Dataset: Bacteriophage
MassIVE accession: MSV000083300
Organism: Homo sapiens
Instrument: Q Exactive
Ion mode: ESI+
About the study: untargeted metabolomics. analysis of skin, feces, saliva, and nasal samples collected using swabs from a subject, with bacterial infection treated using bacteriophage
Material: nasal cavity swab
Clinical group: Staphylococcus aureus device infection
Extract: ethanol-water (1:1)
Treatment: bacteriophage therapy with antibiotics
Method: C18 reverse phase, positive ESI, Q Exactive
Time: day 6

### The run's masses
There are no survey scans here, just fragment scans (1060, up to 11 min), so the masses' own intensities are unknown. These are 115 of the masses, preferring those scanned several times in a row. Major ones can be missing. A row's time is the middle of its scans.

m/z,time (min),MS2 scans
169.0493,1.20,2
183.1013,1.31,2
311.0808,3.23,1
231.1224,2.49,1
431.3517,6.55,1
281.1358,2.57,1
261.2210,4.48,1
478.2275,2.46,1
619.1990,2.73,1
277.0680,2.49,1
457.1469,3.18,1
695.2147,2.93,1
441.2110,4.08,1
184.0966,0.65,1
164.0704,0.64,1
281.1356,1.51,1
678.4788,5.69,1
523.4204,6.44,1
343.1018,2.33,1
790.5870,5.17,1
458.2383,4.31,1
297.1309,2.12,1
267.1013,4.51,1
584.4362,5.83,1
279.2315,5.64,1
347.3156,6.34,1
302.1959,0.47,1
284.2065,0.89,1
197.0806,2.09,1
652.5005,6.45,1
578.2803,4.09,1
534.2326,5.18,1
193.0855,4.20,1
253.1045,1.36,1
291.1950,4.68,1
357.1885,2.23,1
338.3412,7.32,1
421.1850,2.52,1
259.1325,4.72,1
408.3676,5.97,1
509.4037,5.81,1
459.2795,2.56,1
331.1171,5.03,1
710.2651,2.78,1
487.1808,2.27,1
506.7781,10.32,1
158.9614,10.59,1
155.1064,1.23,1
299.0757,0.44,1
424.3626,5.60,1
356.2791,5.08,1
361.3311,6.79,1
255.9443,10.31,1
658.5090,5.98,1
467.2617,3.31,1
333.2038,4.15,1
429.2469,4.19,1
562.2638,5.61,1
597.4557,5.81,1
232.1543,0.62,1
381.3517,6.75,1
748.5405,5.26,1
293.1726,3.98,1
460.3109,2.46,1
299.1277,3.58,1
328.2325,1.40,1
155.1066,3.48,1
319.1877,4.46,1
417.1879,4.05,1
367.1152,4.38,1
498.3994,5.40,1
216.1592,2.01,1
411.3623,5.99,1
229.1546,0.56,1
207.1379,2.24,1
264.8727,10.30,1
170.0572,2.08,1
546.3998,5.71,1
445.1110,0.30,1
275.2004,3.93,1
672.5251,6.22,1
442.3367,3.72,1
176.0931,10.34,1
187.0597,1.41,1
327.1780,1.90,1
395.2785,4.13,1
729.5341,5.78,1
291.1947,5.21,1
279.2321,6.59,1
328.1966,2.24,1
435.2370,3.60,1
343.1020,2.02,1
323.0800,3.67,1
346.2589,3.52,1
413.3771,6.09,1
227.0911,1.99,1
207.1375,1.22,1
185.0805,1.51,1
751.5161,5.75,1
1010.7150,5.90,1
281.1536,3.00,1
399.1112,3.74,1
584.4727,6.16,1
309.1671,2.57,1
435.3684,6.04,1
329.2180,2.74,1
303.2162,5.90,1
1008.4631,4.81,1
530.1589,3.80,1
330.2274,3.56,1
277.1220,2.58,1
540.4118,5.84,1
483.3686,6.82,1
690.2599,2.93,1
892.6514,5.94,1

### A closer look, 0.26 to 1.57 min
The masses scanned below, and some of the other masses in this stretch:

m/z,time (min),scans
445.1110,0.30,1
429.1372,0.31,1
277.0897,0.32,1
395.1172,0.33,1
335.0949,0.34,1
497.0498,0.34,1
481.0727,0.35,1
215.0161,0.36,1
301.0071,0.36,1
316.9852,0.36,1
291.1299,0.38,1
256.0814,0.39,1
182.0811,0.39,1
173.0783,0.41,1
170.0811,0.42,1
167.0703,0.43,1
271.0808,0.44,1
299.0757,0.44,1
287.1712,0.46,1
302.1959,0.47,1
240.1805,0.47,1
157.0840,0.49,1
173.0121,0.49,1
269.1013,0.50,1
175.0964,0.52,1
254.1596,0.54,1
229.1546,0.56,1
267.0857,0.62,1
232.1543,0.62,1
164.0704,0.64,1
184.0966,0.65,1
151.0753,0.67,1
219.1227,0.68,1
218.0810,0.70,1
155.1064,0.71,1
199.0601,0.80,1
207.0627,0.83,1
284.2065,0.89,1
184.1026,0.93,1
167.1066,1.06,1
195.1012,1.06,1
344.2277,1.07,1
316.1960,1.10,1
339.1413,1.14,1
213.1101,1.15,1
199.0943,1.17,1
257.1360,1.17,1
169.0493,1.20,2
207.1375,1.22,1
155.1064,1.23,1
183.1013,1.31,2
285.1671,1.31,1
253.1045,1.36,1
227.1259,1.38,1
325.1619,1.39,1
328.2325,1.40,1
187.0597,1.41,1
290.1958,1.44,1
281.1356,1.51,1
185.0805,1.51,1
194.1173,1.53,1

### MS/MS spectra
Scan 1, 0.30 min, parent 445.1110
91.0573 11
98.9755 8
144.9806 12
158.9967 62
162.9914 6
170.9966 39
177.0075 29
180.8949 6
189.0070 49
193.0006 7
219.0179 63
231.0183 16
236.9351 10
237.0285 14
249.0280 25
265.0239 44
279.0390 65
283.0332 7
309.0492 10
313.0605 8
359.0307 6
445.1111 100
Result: Reads as metal adduct ion. Estimated probability 0.57.

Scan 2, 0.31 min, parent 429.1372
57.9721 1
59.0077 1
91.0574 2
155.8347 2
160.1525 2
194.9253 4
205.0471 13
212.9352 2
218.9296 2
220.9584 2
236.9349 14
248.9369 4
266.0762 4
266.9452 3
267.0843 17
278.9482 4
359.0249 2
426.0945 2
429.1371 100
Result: Ion formula probably C17H26NaO11+. This scan alone may not settle the call.

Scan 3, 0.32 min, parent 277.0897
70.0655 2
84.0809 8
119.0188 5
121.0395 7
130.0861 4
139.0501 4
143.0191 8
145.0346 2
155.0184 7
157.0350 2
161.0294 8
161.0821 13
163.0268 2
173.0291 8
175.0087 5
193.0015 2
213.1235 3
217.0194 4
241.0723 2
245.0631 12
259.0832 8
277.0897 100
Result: Losses from the precursor: CH4O to 245.0631. By mass alone: 161.0821 C8H9N4+, 139.0501 C6H7N2O2+, 130.0861 C6H12NO2+, 84.0809 C5H10N+, 70.0655 C4H8N+.

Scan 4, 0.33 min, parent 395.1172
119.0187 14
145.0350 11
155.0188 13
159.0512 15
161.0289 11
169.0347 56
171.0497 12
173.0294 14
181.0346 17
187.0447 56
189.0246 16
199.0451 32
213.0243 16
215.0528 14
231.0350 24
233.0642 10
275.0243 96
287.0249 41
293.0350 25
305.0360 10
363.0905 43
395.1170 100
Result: Ion formula probably C13H24NaO12+. This scan alone may not settle the call. Estimated probability 0.71.
Peak assignments: 169.0347 = C4H9O7+; 171.0497 = C4H11O7+; 181.0346 = C5H9O7+; 187.0447 = C4H11O8+; 199.0451 = C5H11O8+; 213.0243 = C5H9O9+; 215.0528 = C7H12NaO6+; 287.0249 = C7H11O12+; 363.0905 = C12H20NaO11+ loss of CH4O; 395.1170 = precursor

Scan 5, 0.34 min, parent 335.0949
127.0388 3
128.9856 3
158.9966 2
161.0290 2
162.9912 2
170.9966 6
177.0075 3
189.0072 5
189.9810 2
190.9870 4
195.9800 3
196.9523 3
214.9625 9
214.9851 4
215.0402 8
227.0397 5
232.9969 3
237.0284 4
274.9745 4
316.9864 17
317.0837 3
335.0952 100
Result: Losses from the precursor: H2O to 317.0837. By mass alone: 127.0388 C6H7O3+.

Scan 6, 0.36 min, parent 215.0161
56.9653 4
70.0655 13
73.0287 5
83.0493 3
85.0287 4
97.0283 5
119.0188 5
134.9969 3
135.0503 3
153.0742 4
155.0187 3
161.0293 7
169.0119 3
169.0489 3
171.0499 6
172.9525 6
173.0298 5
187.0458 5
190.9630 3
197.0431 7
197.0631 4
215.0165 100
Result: Losses from the precursor: CH2O2 to 169.0119, HPO3 to 135.0503. By mass alone: 85.0287 C4H5O2+, 73.0287 C3H5O2+.

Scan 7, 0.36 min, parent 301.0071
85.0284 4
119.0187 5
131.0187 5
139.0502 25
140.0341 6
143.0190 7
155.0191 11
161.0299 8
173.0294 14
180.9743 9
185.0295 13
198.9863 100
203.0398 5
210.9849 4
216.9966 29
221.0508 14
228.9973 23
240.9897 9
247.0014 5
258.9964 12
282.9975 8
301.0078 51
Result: Losses from the precursor: C2H2O to 258.9964, SO3 to 221.0508.

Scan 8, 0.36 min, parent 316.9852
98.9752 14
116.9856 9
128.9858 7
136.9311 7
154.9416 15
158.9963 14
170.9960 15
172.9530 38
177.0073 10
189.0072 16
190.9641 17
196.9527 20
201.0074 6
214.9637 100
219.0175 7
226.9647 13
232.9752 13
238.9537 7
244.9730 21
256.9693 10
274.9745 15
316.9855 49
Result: Reads as inorganic or metal-containing ion. Estimated probability 0.80.

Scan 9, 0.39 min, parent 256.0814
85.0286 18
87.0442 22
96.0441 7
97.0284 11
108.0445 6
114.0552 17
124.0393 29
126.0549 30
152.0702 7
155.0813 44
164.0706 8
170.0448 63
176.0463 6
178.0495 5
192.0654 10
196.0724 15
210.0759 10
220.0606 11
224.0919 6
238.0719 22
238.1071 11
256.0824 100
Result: C11H14NO6+; most likely C11H13NO6 as [M+H]+. No structure assigned. Estimated probability 0.74.
Peak assignments: 85.0286 = C4H5O2+; 87.0442 = C4H7O2+; 96.0441 = C5H6NO+; 97.0284 = C5H5O2+; 108.0445 = C6H6NO+; 114.0552 = C5H8NO2+; 124.0393 = C6H6NO2+; 126.0549 = C6H8NO2+; 152.0702 = C8H10NO2+; 164.0706 = C9H10NO2+ loss of C2H4O4; 170.0448 = C7H8NO4+ loss of C4H6O2; 178.0495 = C9H8NO3+ loss of C2H6O3; 192.0654 = C10H10NO3+ loss of CH2O2 + H2O; 196.0724 = C10H12O4+•; 210.0759 = C10H12NO4+ loss of CH2O2; 220.0606 = C11H10NO4+ loss of 2 H2O; 256.0824 = precursor

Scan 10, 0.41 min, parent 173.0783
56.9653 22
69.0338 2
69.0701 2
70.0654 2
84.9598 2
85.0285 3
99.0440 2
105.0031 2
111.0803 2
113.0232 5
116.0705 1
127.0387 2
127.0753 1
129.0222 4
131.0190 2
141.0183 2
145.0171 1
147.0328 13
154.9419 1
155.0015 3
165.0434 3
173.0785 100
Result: Ion formula probably C6H14NaO4+.

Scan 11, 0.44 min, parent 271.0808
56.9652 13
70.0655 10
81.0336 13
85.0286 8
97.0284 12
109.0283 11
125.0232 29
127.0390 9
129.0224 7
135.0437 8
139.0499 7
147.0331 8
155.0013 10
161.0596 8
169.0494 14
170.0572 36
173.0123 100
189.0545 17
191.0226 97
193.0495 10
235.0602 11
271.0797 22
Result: Ion formula probably C12H15O7+. Another ion of the same compound would help confirm this. Much of the strong signal is not assigned to this ion.

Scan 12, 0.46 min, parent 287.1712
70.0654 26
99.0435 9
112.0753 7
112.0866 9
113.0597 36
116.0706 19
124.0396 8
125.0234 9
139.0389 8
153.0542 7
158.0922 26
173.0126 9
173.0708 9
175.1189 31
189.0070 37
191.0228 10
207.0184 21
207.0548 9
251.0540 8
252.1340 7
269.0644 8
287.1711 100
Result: C12H23N4O4+; most likely C12H22N4O4 as [M+H]+. No structure assigned. Estimated probability 0.92. Class: Carboxylic acids and derivatives.
Peak assignments: 70.0654 = C4H8N+; 99.0435 = C5H7O2+; 112.0753 = C6H10NO+; 112.0866 = C5H10N3+; 113.0597 = C6H9O2+; 116.0706 = C5H10NO2+; 124.0396 = C6H6NO2+; 125.0234 = C6H5O3+; 139.0389 = C7H7O3+; 153.0542 = C8H9O3+; 158.0922 = C6H12N3O2+; 173.0708 = C10H9N2O+; 175.1189 = C6H15N4O2+; 252.1340 = C12H18N3O3+ loss of H2O + NH3; 287.1711 = precursor
Structure candidates for C12H22N4O4 [M+H]+, most likely first: CC(=O)CCCC(=O)NC(CCCNC(=N)N)C(=O)O (in silico): 0.12; something else: 0.88

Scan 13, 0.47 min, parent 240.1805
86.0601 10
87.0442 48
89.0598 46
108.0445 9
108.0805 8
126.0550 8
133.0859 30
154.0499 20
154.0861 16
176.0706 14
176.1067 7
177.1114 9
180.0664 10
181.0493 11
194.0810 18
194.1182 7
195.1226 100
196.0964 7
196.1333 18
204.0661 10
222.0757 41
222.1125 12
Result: Ion formula probably C10H26NO5+. Estimated probability 0.59.
Peak assignments: 87.0442 = C4H7O2+; 89.0598 = C4H9O2+; 177.1114 = C8H17O4+; 195.1226 = C8H19O5+ loss of C2H7N
Structure candidates for C10H22O5 [M+NH4]+, most likely first: 3,6,9,12-Tetraoxatetradecan-1-ol, CCOCCOCCOCCOCCO: 0.10; something else: 0.90

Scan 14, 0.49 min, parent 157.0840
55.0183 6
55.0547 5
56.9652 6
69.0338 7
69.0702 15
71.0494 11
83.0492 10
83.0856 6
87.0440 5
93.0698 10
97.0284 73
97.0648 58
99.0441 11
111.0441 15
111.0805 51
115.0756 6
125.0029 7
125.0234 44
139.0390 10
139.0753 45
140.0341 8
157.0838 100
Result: By mass alone: 139.0753 C8H11O2+, 115.0756 C6H11O2+, 111.0805 C7H11O+, 111.0441 C6H7O2+, 99.0441 C5H7O2+, 97.0648 C6H9O+, 97.0284 C5H5O2+, 93.0698 C7H9+, 87.0440 C4H7O2+, 83.0856 C6H11+, 83.0492 C5H7O+.

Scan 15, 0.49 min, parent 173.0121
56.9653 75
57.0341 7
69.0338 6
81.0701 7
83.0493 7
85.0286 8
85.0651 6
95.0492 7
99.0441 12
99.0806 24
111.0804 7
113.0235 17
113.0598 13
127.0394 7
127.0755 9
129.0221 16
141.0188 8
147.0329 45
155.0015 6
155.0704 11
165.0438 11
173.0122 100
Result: Probably not a sample metabolite as such: calcium adduct ion, CaC5H9O4+. Estimated probability 0.53.

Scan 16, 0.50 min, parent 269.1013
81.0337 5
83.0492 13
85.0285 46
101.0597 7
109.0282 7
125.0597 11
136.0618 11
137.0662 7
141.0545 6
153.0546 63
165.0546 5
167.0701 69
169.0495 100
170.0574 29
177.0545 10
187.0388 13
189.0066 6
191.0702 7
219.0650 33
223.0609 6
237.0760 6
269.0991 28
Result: Ranked ion formulas (unconfirmed): C13H17O6+ 0.75. The first would be C13H16O6 as [M+H]+. If C13H17O6+: assigned product ions: 237.0760 C12H13O5+, 223.0609 C11H11O5+, 219.0650 C12H11O4+, 191.0702 C11H11O3+, 187.0388 C11H7O3+, 177.0545 C10H9O3+, 169.0495 C8H9O4+, 167.0701 C9H11O3+, 165.0546 C9H9O3+, 153.0546 C8H9O3+, 141.0545 C7H9O3+, 125.0597 C7H9O2+, 109.0282 C6H5O2+, 101.0597 C5H9O2+, 85.0285 C4H5O2+, 83.0492 C5H7O+, 81.0337 C5H5O+.

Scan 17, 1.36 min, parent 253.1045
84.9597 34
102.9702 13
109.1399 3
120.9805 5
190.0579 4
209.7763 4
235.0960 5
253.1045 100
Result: Reads as inorganic or metal-containing ion. Estimated probability 0.80.

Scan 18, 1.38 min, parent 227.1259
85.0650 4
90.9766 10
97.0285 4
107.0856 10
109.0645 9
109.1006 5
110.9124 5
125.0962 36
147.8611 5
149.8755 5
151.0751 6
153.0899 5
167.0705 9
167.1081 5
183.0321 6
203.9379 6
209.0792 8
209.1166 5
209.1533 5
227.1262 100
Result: Losses from the precursor: H2O to 209.1166. By mass alone: 167.0705 C9H11O3+, 109.1006 C8H13+, 109.0645 C7H9O+, 107.0856 C8H11+, 85.0650 C5H9O+.

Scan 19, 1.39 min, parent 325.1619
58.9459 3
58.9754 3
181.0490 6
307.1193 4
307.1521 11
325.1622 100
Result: Ion formula probably C15H26NaO6+.

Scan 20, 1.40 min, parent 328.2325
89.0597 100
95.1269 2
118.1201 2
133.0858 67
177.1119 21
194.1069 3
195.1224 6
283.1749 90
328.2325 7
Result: Tentatively CCOCCOCCOCCOCCOCCOCCO (C14H30O7, [M+NH4]+). Estimated probability 0.63. Class: Organooxygen compounds.
Peak assignments: 89.0597 = C4H9O2+; 133.0858 = C6H13O3+; 177.1119 = C8H17O4+; 195.1224 = C8H19O5+; 283.1749 = C12H27O7+ loss of C2H7N; 328.2325 = precursor
Structure candidates for C14H30O7 [M+NH4]+, most likely first: CCOCCOCCOCCOCCOCCOCCO: 0.63; something else: 0.37

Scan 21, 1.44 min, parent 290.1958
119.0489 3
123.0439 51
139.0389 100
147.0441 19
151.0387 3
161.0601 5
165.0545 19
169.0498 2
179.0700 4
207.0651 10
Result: Ion formula probably C14H28NO5+. This spectrum alone may not be enough to confirm it. Estimated probability 0.61.
Peak assignments: 123.0439 = C7H7O2+; 139.0389 = C7H7O3+; 147.0441 = C9H7O2+

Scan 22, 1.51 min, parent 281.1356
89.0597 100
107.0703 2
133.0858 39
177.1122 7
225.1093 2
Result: Ion formula probably C13H22NaO5+. Another ion of the same compound would help confirm this. Estimated probability 0.73.
Peak assignments: 89.0597 = C4H9O2+; 133.0858 = C6H13O3+; 177.1122 = C8H17O4+

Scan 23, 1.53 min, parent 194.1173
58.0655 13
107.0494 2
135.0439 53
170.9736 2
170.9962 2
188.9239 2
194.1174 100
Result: C11H16NO2+; most likely C11H16NO2 as [M]+. No structure assigned. Estimated probability 0.88.
Peak assignments: 58.0655 = C3H8N+; 135.0439 = C8H7O2+ loss of C3H9N; 194.1174 = precursor
Structure candidates for C11H16NO2 [M]+, most likely first: (4-carboxyphenyl)methyl-trimethylazanium, C[N+](C)(C)Cc1ccc(C(=O)O)cc1: 0.52; (3-carboxyphenyl)methyl-trimethylazanium, C[N+](C)(C)Cc1cccc(C(=O)O)c1: 0.06; something else: 0.42

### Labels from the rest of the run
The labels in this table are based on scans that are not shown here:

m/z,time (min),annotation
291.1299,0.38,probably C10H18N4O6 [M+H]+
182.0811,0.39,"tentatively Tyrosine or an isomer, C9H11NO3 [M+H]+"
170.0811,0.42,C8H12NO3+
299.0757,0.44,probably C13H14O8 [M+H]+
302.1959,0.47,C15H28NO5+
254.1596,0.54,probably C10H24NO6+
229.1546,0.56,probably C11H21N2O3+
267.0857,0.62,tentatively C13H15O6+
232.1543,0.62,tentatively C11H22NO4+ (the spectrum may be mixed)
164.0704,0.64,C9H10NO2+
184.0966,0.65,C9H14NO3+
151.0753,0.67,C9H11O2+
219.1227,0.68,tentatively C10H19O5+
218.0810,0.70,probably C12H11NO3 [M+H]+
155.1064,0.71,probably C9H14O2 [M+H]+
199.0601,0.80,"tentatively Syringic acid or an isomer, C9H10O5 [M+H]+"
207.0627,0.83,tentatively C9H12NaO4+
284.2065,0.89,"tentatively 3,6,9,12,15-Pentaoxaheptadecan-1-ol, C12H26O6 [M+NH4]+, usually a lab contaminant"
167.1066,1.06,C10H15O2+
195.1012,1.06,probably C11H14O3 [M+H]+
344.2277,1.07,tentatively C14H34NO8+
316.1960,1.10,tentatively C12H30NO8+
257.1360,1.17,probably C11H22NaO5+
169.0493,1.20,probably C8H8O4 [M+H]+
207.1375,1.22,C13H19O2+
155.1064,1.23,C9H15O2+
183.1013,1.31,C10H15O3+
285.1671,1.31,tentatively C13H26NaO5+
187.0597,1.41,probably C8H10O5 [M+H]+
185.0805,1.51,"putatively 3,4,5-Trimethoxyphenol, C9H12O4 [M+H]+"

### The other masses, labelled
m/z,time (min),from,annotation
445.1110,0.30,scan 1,probably a metal adduct ion
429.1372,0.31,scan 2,tentatively C17H26NaO11+
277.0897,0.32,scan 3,not assigned
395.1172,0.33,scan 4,tentatively C13H24NaO12+
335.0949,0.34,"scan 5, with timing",probably [M+2Na-H]+ of the molecule that gives 291.1299 (C10H18N4O6)
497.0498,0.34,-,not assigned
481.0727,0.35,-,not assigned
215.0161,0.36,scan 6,not assigned
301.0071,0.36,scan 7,not assigned
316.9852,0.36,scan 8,probably an inorganic or metal-containing ion
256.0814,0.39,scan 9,probably C11H13NO6 [M+H]+
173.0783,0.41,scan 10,tentatively C6H14NaO4+
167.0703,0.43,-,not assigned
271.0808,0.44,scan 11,tentatively C12H15O7+ (the spectrum may be mixed)
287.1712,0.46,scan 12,probably C12H22N4O4 [M+H]+
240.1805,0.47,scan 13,tentatively C10H26NO5+
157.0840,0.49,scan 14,not assigned
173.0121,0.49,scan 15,probably a calcium adduct ion
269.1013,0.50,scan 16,not assigned
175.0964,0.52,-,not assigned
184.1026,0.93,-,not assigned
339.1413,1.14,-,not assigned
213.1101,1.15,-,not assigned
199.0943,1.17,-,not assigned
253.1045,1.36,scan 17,probably an inorganic or metal-containing ion
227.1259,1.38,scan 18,not assigned
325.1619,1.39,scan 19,tentatively C15H26NaO6+
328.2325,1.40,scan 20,"tentatively CCOCCOCCOCCOCCOCCOCCO, C14H30O7 [M+NH4]+, usually a lab contaminant"
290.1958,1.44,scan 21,tentatively C14H28NO5+
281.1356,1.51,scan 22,tentatively C13H22NaO5+
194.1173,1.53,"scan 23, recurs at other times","probably C11H16NO2 [M]+ (perhaps background, or a peak's tail)"

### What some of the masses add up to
- At 0.38 min, 2 masses probably come from one molecule, C10H18N4O6: 291.1299 [M+H]+ and 335.0949 [M+2Na-H]+.